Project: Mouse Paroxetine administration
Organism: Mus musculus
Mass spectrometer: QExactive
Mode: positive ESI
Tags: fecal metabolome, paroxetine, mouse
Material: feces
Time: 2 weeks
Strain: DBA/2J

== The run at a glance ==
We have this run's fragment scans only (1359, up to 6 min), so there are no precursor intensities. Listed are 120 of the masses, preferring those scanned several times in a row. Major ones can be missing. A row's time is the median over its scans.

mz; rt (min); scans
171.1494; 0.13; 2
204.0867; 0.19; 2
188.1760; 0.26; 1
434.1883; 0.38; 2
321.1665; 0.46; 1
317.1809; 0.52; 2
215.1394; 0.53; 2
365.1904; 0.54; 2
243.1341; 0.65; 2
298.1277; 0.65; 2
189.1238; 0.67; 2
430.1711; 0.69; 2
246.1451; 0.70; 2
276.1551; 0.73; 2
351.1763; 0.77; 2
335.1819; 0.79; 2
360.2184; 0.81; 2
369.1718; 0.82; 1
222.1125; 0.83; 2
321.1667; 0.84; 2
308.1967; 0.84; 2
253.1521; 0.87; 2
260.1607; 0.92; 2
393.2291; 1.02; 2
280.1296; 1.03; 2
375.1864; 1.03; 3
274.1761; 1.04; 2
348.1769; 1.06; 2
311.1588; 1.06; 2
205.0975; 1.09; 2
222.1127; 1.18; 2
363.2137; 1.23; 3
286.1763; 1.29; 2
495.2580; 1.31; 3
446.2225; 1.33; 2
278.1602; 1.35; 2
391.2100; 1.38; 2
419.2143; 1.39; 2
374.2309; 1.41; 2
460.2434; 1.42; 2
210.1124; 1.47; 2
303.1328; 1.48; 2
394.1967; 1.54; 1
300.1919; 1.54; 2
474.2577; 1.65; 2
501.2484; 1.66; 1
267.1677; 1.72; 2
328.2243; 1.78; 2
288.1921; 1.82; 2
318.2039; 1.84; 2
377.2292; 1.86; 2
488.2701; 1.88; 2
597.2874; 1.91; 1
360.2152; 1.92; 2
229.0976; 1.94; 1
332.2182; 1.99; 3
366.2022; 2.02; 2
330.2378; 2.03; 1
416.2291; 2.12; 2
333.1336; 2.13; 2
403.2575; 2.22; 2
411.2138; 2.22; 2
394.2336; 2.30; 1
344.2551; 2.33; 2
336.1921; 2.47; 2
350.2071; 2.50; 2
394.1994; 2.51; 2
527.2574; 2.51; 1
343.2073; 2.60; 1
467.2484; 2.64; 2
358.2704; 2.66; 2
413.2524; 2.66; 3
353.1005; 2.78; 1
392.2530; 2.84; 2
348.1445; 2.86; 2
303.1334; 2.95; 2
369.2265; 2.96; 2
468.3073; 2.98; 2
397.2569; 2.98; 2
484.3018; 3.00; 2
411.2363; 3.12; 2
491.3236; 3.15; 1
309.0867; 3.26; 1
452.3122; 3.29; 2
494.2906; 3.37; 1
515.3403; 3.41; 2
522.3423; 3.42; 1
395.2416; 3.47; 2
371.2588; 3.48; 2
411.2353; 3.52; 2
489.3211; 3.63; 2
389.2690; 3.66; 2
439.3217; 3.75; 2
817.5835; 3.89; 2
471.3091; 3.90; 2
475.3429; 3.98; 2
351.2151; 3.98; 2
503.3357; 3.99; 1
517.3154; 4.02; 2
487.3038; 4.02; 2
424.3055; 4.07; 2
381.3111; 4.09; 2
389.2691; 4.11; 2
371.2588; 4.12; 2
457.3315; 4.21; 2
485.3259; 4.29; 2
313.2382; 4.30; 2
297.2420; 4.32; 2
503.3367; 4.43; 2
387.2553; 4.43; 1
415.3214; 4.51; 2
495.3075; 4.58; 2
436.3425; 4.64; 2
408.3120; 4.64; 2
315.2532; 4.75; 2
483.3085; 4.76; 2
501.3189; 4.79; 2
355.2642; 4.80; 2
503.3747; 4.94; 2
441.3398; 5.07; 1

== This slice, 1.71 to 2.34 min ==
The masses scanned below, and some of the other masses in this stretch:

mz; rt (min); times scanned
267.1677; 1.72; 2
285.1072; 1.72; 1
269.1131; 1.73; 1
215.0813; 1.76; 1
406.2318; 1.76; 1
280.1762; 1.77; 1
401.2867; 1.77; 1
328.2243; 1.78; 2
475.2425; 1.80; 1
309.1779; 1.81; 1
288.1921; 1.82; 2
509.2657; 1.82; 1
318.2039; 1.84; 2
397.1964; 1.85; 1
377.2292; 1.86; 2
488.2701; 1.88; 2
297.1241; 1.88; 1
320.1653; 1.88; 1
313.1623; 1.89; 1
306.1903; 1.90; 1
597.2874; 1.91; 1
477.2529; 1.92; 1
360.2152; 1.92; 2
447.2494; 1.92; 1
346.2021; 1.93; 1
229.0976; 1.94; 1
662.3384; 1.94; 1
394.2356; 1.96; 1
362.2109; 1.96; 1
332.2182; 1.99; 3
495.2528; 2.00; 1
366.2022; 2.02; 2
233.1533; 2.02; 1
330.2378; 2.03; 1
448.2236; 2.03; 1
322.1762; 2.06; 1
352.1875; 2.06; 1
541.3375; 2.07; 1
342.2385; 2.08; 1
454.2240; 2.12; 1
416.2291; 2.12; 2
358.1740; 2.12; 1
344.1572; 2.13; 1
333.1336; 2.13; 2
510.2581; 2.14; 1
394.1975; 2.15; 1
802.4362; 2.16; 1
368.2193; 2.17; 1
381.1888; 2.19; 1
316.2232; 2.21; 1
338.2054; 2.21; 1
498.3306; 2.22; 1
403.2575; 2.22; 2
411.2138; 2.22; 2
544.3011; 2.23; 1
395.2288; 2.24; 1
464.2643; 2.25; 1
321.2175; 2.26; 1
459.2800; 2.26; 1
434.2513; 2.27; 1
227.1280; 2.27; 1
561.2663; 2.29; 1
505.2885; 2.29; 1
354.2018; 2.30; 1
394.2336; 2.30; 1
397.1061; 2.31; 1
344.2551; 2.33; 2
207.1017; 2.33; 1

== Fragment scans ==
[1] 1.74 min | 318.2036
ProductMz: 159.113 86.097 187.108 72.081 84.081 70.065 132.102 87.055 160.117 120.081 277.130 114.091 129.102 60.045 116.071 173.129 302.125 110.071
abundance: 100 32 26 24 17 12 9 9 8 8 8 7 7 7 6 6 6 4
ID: C14H28N3O5+; most likely C14H27N3O5 as [M+H]+. No structure assigned. Estimated probability 0.95.
Chance of each structure for C14H27N3O5 [M+H]+:
  20% Ser-Val-Ile, CCC(C)C(NC(=O)C(NC(=O)C(N)CO)C(C)C)C(=O)O
  15% Ser-Val-Leu, CC(C)CC(NC(=O)C(NC(=O)C(N)CO)C(C)C)C(=O)O
  7% Ser-Leu-Val, CC(C)CC(NC(=O)C(N)CO)C(=O)NC(C(=O)O)C(C)C
  58% other
Fragment ions:
  m/z 187.108 C8H15N2O3+
  m/z 173.129 C8H17N2O2+
  m/z 159.113 C7H15N2O2+
  m/z 132.102 C6H14NO2+
  m/z 116.071 C5H10NO2+
  m/z 114.091 C6H12NO+
  m/z 110.071 C5H8N3+
  m/z 87.055 C3H7N2O+
  m/z 86.097 C5H12N+
  m/z 84.081 C5H10N+
  m/z 72.081 C4H10N+
  m/z 70.065 C4H8N+
  m/z 60.045 C2H6NO+

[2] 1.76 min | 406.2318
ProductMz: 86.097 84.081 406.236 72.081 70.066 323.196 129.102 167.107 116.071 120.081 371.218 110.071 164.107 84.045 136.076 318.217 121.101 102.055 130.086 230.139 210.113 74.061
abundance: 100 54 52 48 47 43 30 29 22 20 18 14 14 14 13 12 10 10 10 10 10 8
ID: By mass alone: 121.101 C9H13+, 116.071 C5H10NO2+, 102.055 C4H8NO2+, 86.097 C5H12N+, 84.081 C5H10N+, 84.045 C4H6NO+, 74.061 C3H8NO+, 72.081 C4H10N+, 70.066 C4H8N+.

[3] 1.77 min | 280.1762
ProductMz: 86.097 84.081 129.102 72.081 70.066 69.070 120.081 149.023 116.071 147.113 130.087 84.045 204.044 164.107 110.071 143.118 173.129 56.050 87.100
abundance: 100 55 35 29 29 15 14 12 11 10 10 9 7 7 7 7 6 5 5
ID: By mass alone: 147.113 C6H15N2O2+, 143.118 C7H15N2O+, 116.071 C5H10NO2+, 86.097 C5H12N+, 84.081 C5H10N+, 72.081 C4H10N+, 70.066 C4H8N+, 69.070 C5H9+, 56.050 C3H6N+. Tentative formulas, best first: C13H22N5O2+ 0.11.

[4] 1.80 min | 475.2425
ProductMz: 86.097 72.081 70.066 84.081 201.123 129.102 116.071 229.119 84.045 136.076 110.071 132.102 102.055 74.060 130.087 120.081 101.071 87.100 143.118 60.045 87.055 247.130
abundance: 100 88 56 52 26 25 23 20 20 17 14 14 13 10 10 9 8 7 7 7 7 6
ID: Tentative composition C20H35N4O9+. A better scan would help confirm this. Estimated probability 0.79.
Fragment ions:
  m/z 247.130 C10H19N2O5+
  m/z 229.119 C10H17N2O4+
  m/z 201.123 C9H17N2O3+
  m/z 143.118 C7H15N2O+
  m/z 136.076 C8H10NO+
  m/z 132.102 C6H14NO2+
  m/z 130.087 C6H12NO2+
  m/z 116.071 C5H10NO2+
  m/z 110.071 C5H8N3+
  m/z 102.055 C4H8NO2+
  m/z 101.071 C4H9N2O+
  m/z 87.055 C3H7N2O+
  m/z 86.097 C5H12N+
  m/z 84.081 C5H10N+
  m/z 84.045 C4H6NO+
  m/z 74.060 C3H8NO+
  m/z 72.081 C4H10N+
  m/z 70.066 C4H8N+
  m/z 60.045 C2H6NO+

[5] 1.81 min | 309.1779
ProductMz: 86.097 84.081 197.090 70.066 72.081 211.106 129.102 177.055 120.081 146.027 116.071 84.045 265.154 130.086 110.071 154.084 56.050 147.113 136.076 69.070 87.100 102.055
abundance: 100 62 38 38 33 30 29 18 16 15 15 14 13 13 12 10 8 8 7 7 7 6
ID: By mass alone: 147.113 C6H15N2O2+, 116.071 C5H10NO2+, 102.055 C4H8NO2+, 86.097 C5H12N+, 84.081 C5H10N+, 84.045 C4H6NO+, 72.081 C4H10N+, 70.066 C4H8N+, 69.070 C5H9+, 56.050 C3H6N+.

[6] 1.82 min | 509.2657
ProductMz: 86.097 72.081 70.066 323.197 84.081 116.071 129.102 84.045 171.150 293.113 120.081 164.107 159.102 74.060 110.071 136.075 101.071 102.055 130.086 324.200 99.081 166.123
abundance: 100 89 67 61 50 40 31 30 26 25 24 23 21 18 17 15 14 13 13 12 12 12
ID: By mass alone: 171.150 C9H19N2O+, 159.102 C8H15O3+, 116.071 C5H10NO2+, 102.055 C4H8NO2+, 101.071 C4H9N2O+, 86.097 C5H12N+, 84.081 C5H10N+, 84.045 C4H6NO+, 74.060 C3H8NO+, 72.081 C4H10N+, 70.066 C4H8N+. Tentative formulas, best first: C29H37N2O6+ 0.17.

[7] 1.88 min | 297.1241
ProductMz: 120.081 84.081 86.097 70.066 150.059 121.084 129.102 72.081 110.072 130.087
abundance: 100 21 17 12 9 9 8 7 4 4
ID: By mass alone: 86.097 C5H12N+, 84.081 C5H10N+, 72.081 C4H10N+, 70.066 C4H8N+.

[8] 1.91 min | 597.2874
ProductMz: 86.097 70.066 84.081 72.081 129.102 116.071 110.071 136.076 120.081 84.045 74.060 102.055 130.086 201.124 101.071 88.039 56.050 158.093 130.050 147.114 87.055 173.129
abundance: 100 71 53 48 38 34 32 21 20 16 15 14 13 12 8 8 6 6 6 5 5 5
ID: Tentative composition C29H42N4NaO8+. This ion alone may not settle the call. Estimated probability 0.52.
Fragment ions:
  m/z 201.124 C9H17N2O3+
  m/z 173.129 C8H17N2O2+
  m/z 158.093 C6H12N3O2+
  m/z 136.076 C8H10NO+
  m/z 130.086 C6H12NO2+
  m/z 130.050 C5H8NO3+
  m/z 116.071 C5H10NO2+
  m/z 110.071 C5H8N3+
  m/z 102.055 C4H8NO2+
  m/z 101.071 C4H9N2O+
  m/z 88.039 C3H6NO2+
  m/z 87.055 C3H7N2O+
  m/z 86.097 C5H12N+
  m/z 84.081 C5H10N+
  m/z 84.045 C4H6NO+
  m/z 74.060 C3H8NO+
  m/z 72.081 C4H10N+
  m/z 70.066 C4H8N+
  m/z 56.050 C3H6N+

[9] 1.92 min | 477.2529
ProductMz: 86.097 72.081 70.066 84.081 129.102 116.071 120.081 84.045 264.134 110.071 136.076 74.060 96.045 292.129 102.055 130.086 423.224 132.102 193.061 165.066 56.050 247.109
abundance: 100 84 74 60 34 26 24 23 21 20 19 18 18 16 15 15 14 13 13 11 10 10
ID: Neutral losses: 3 H2O to 423.224. By mass alone: 116.071 C5H10NO2+, 102.055 C4H8NO2+, 86.097 C5H12N+, 84.081 C5H10N+, 84.045 C4H6NO+, 74.060 C3H8NO+, 72.081 C4H10N+, 70.066 C4H8N+, 56.050 C3H6N+.

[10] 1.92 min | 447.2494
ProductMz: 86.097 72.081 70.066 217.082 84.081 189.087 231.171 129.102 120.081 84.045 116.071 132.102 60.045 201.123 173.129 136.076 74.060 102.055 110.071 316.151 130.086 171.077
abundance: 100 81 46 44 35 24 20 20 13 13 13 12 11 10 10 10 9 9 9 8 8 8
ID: By mass alone: 116.071 C5H10NO2+, 102.055 C4H8NO2+, 86.097 C5H12N+, 84.081 C5H10N+, 84.045 C4H6NO+, 74.060 C3H8NO+, 72.081 C4H10N+, 70.066 C4H8N+, 60.045 C2H6NO+. Tentative formulas, best first: C24H35N2O6+ 0.28.

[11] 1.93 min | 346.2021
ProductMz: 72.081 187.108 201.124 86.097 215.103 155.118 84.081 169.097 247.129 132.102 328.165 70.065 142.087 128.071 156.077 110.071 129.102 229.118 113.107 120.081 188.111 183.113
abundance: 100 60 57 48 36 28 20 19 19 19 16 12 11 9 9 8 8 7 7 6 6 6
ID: By mass alone: 113.107 C6H13N2+, 86.097 C5H12N+, 84.081 C5H10N+, 72.081 C4H10N+, 70.065 C4H8N+.

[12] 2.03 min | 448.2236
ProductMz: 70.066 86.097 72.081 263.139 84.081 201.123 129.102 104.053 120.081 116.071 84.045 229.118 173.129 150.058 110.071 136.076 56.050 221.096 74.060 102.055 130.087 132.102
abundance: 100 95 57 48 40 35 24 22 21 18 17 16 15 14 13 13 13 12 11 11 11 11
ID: By mass alone: 116.071 C5H10NO2+, 102.055 C4H8NO2+, 86.097 C5H12N+, 84.081 C5H10N+, 84.045 C4H6NO+, 74.060 C3H8NO+, 72.081 C4H10N+, 70.066 C4H8N+, 56.050 C3H6N+. Tentative formulas, best first: C26H30N3O4+ 0.33.

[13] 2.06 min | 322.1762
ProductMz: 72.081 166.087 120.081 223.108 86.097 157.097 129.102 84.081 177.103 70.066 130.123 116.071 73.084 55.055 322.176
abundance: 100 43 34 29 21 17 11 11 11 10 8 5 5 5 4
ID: [M+H]+ of C16H23N3O4; a weak lead is Val-Gly-Phe, CC(C)C(N)C(=O)NCC(=O)NC(Cc1ccccc1)C(=O)O or something close to it. Estimated probability 0.64.
Fragment ions:
  m/z 322.176 C16H24N3O4+ precursor
  m/z 223.108 C11H15N2O3+ (C5H9NO lost)
  m/z 177.103 C10H13N2O+
  m/z 166.087 C9H12NO2+
  m/z 157.097 C7H13N2O2+
  m/z 130.123 C7H16NO+
  m/z 116.071 C5H10NO2+
  m/z 86.097 C5H12N+
  m/z 84.081 C5H10N+
  m/z 72.081 C4H10N+
  m/z 70.066 C4H8N+
  m/z 55.055 C4H7+

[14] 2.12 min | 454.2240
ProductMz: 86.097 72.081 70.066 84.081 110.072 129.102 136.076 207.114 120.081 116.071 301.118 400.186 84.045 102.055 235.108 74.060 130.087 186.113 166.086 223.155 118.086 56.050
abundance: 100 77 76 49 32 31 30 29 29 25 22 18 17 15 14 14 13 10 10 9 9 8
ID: By mass alone: 118.086 C5H12NO2+, 116.071 C5H10NO2+, 102.055 C4H8NO2+, 86.097 C5H12N+, 84.081 C5H10N+, 84.045 C4H6NO+, 74.060 C3H8NO+, 72.081 C4H10N+, 70.066 C4H8N+, 56.050 C3H6N+.

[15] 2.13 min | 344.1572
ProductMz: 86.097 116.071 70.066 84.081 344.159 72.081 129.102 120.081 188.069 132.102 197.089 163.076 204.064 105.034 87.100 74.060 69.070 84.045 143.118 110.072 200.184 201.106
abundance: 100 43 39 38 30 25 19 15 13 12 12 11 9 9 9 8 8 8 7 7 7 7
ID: Elutes with scan 13, and together they fit one molecule, C16H23N3O4, as [M+H]+ there and [M+Na]+ here. The ion is then C16H23N3NaO4+.
Fragment ions:
  m/z 344.159 C16H23N3NaO4+ precursor
  m/z 204.064 C9H11NNaO3+
  m/z 197.089 C7H14N2NaO3+
  m/z 188.069 C9H11NNaO2+
  m/z 163.076 C10H11O2+
  m/z 143.118 C7H15N2O+
  m/z 132.102 C6H14NO2+
  m/z 116.071 C5H10NO2+
  m/z 110.072 C5H8N3+
  m/z 105.034 C7H5O+
  m/z 86.097 C5H12N+
  m/z 84.081 C5H10N+
  m/z 84.045 C4H6NO+
  m/z 74.060 C3H8NO+
  m/z 72.081 C4H10N+
  m/z 70.066 C4H8N+
  m/z 69.070 C5H9+

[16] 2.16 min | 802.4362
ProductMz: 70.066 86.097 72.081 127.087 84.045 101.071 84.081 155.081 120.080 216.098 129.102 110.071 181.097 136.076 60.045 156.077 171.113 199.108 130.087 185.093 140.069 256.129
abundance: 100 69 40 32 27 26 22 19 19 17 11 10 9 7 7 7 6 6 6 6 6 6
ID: By mass alone: 136.076 C8H10NO+, 130.087 C6H12NO2+, 101.071 C4H9N2O+, 86.097 C5H12N+, 84.081 C5H10N+, 84.045 C4H6NO+, 72.081 C4H10N+, 70.066 C4H8N+, 60.045 C2H6NO+.

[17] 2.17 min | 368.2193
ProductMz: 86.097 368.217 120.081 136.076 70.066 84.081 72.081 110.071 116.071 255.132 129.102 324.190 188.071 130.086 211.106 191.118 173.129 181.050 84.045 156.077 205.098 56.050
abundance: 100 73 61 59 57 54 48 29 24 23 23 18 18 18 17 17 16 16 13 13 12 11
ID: Tentative composition C18H30N3O5+. This ion alone may not settle the call. Estimated probability 0.52.
Fragment ions:
  m/z 368.217 C18H30N3O5+ precursor
  m/z 324.190 C16H26N3O4+ (C2H4O lost)
  m/z 205.098 C11H13N2O2+
  m/z 191.118 C11H15N2O+
  m/z 188.071 C11H10NO2+
  m/z 181.050 C9H9O4+
  m/z 173.129 C8H17N2O2+
  m/z 156.077 C6H10N3O2+
  m/z 136.076 C8H10NO+
  m/z 130.086 C6H12NO2+
  m/z 116.071 C5H10NO2+
  m/z 110.071 C5H8N3+
  m/z 86.097 C5H12N+
  m/z 84.081 C5H10N+
  m/z 84.045 C4H6NO+
  m/z 72.081 C4H10N+
  m/z 70.066 C4H8N+
  m/z 56.050 C3H6N+

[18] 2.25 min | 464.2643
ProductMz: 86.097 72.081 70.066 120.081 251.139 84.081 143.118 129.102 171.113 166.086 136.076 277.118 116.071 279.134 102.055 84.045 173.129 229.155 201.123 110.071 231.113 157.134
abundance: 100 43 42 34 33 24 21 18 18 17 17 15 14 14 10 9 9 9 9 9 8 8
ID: By mass alone: 116.071 C5H10NO2+, 102.055 C4H8NO2+, 86.097 C5H12N+, 84.081 C5H10N+, 84.045 C4H6NO+, 72.081 C4H10N+, 70.066 C4H8N+.

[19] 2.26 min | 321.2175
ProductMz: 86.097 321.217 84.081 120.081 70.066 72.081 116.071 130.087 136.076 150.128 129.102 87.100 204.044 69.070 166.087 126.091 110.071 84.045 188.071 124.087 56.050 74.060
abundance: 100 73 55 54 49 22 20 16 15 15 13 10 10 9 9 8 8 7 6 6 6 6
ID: Tentative composition C18H29N2O3+. Estimated probability 0.74.
Fragment ions:
  m/z 321.217 C18H29N2O3+ precursor
  m/z 166.087 C9H12NO2+
  m/z 150.128 C10H16N+
  m/z 136.076 C8H10NO+
  m/z 130.087 C6H12NO2+
  m/z 126.091 C7H12NO+
  m/z 116.071 C5H10NO2+
  m/z 86.097 C5H12N+
  m/z 84.081 C5H10N+
  m/z 84.045 C4H6NO+
  m/z 74.060 C3H8NO+
  m/z 72.081 C4H10N+
  m/z 70.066 C4H8N+
  m/z 69.070 C5H9+
  m/z 56.050 C3H6N+

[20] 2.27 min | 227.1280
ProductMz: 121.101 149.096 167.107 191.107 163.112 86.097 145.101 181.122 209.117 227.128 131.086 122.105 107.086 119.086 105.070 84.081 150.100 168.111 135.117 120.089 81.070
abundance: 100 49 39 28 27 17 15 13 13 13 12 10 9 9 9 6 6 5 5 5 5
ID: Neutral losses: 2 H2O to 191.107, CH2O2 to 181.122, C2H4O2 to 167.107, CH2O2 + H2O to 163.112. By mass alone: 135.117 C10H15+, 121.101 C9H13+, 119.086 C9H11+, 107.086 C8H11+, 105.070 C8H9+, 86.097 C5H12N+, 84.081 C5H10N+.

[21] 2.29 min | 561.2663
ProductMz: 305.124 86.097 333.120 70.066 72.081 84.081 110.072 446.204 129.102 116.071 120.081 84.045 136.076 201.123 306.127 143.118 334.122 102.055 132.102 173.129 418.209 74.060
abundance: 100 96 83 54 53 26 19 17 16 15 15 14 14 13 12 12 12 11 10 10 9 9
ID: By mass alone: 116.071 C5H10NO2+, 102.055 C4H8NO2+, 86.097 C5H12N+, 84.081 C5H10N+, 84.045 C4H6NO+, 74.060 C3H8NO+, 72.081 C4H10N+, 70.066 C4H8N+. Tentative formulas, best first: C25H41N2O12+ 0.08.

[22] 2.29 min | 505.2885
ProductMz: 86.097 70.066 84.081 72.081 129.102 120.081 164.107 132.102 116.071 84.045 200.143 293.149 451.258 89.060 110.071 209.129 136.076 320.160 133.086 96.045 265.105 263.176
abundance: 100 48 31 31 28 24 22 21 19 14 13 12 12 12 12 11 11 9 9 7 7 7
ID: Neutral losses: 3 H2O to 451.258. By mass alone: 133.086 C6H13O3+, 116.071 C5H10NO2+, 89.060 C4H9O2+, 86.097 C5H12N+, 84.081 C5H10N+, 84.045 C4H6NO+, 72.081 C4H10N+, 70.066 C4H8N+.

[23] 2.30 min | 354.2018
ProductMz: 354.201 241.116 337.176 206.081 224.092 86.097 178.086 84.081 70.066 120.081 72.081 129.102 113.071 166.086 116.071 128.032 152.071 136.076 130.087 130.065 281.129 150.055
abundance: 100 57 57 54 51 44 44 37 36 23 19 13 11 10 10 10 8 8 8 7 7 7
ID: Tentative composition C17H28N3O5+. This ion alone may not settle the call. Estimated probability 0.87.
Fragment ions:
  m/z 354.201 C17H28N3O5+ precursor
  m/z 337.176 C17H25N2O5+ (NH3 lost)
  m/z 224.092 C11H14NO4+
  m/z 206.081 C11H12NO3+
  m/z 178.086 C10H12NO2+
  m/z 166.086 C9H12NO2+
  m/z 152.071 C8H10NO2+
  m/z 150.055 C8H8NO2+
  m/z 136.076 C8H10NO+
  m/z 130.087 C6H12NO2+
  m/z 130.065 C9H8N+
  m/z 116.071 C5H10NO2+
  m/z 113.071 C5H9N2O+
  m/z 86.097 C5H12N+
  m/z 84.081 C5H10N+
  m/z 72.081 C4H10N+
  m/z 70.066 C4H8N+

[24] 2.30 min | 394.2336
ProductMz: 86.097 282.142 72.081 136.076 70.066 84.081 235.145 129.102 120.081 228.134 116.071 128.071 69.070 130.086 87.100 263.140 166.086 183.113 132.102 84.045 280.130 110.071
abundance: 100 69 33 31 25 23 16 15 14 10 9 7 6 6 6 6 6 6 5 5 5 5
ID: [M+H]+ of C20H31N3O5; a weak lead is Tyr-Val-Ile, CCC(C)C(NC(=O)C(NC(=O)C(N)Cc1ccc(O)cc1)C(C)C)C(=O)O or something close to it. Estimated probability 0.51.
Chance of each structure for C20H31N3O5 [M+H]+:
  20% Tyr-Val-Ile, CCC(C)C(NC(=O)C(NC(=O)C(N)Cc1ccc(O)cc1)C(C)C)C(=O)O
  4% Tyr-Val-Leu, CC(C)CC(NC(=O)C(NC(=O)C(N)Cc1ccc(O)cc1)C(C)C)C(=O)O
  76% other
Fragment ions:
  m/z 280.130 C13H18N3O4+
  m/z 263.140 C14H19N2O3+
  m/z 235.145 C13H19N2O2+
  m/z 228.134 C10H18N3O3+
  m/z 183.113 C9H15N2O2+
  m/z 166.086 C9H12NO2+
  m/z 136.076 C8H10NO+
  m/z 132.102 C6H14NO2+
  m/z 130.086 C6H12NO2+
  m/z 128.071 C6H10NO2+
  m/z 116.071 C5H10NO2+
  m/z 110.071 C5H8N3+
  m/z 86.097 C5H12N+
  m/z 84.081 C5H10N+
  m/z 84.045 C4H6NO+
  m/z 72.081 C4H10N+
  m/z 70.066 C4H8N+
  m/z 69.070 C5H9+

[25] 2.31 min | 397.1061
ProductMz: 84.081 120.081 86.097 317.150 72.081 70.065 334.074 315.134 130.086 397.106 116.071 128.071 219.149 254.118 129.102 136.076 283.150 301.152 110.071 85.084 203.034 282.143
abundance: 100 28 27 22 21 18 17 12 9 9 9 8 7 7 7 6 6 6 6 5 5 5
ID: Neutral losses: SO3 to 317.150. By mass alone: 116.071 C5H10NO2+, 86.097 C5H12N+, 84.081 C5H10N+, 72.081 C4H10N+, 70.065 C4H8N+. Tentative formulas, best first: C17H21N2O7S+ 0.39.

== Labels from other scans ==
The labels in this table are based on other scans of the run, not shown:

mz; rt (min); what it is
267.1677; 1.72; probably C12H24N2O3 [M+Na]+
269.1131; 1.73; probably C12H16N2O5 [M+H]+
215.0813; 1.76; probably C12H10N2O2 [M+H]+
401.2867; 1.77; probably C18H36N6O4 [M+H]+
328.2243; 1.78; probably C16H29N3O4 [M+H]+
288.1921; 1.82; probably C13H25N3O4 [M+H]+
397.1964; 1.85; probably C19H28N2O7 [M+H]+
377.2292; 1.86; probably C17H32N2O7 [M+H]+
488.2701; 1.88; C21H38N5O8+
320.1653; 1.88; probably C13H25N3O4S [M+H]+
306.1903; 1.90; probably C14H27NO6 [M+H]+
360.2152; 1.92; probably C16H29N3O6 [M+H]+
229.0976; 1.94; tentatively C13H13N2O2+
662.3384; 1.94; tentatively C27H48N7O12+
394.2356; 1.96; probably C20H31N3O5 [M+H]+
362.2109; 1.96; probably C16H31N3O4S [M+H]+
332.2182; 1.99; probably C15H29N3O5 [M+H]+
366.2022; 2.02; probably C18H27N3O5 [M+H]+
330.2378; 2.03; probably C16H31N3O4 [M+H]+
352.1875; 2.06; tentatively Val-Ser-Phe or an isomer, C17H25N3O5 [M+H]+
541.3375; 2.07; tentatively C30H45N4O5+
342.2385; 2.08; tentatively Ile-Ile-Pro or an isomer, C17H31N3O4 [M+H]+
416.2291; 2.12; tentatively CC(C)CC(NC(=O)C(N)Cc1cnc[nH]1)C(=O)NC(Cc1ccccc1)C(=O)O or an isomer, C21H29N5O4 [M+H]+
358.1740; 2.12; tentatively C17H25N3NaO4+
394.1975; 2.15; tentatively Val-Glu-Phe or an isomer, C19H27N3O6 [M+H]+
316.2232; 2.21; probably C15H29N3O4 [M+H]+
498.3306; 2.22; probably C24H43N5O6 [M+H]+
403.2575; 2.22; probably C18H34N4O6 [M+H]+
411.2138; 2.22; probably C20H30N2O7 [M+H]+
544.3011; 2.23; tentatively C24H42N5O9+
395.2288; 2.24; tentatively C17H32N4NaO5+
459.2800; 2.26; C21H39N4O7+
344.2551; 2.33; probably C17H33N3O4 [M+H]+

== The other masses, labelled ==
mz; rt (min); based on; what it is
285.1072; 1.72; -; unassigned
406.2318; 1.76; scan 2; unassigned
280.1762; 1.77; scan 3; unassigned
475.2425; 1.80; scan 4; tentatively C20H35N4O9+
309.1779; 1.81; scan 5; unassigned
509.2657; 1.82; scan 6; unassigned
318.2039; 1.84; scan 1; probably C14H27N3O5 [M+H]+
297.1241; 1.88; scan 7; unassigned
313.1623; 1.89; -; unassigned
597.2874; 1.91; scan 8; tentatively C29H42N4NaO8+
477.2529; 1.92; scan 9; unassigned
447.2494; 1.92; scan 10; unassigned
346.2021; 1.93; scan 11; unassigned
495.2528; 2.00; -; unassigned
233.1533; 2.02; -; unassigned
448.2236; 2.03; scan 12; unassigned
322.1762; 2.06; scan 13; tentatively Val-Gly-Phe or an isomer, C16H23N3O4 [M+H]+
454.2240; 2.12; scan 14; unassigned
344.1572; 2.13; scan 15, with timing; probably [M+Na]+ of the molecule that gives 322.1762 (tentatively Val-Gly-Phe or an isomer)
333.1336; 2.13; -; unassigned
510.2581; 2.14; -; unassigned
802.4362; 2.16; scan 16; unassigned
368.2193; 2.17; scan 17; tentatively C18H30N3O5+
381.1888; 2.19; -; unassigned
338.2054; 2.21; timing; probably [M+Na]+ of the molecule that gives 316.2232 (C15H29N3O4)
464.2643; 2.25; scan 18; unassigned
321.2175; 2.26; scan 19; tentatively C18H29N2O3+
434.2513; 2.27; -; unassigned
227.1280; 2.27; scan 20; unassigned
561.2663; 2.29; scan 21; unassigned
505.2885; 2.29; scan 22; unassigned
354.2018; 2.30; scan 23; tentatively C17H28N3O5+
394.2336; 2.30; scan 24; tentatively Tyr-Val-Ile or an isomer, C20H31N3O5 [M+H]+
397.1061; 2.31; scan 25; unassigned
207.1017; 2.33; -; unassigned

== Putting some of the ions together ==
- At 2.06 min, 2 masses probably come from one molecule, tentatively Val-Gly-Phe or an isomer (C16H23N3O4): 322.1762 [M+H]+ and 344.1572 [M+Na]+.
- At 2.21 min, 2 masses probably come from one molecule, C15H29N3O4: 316.2232 [M+H]+ and 338.2054 [M+Na]+.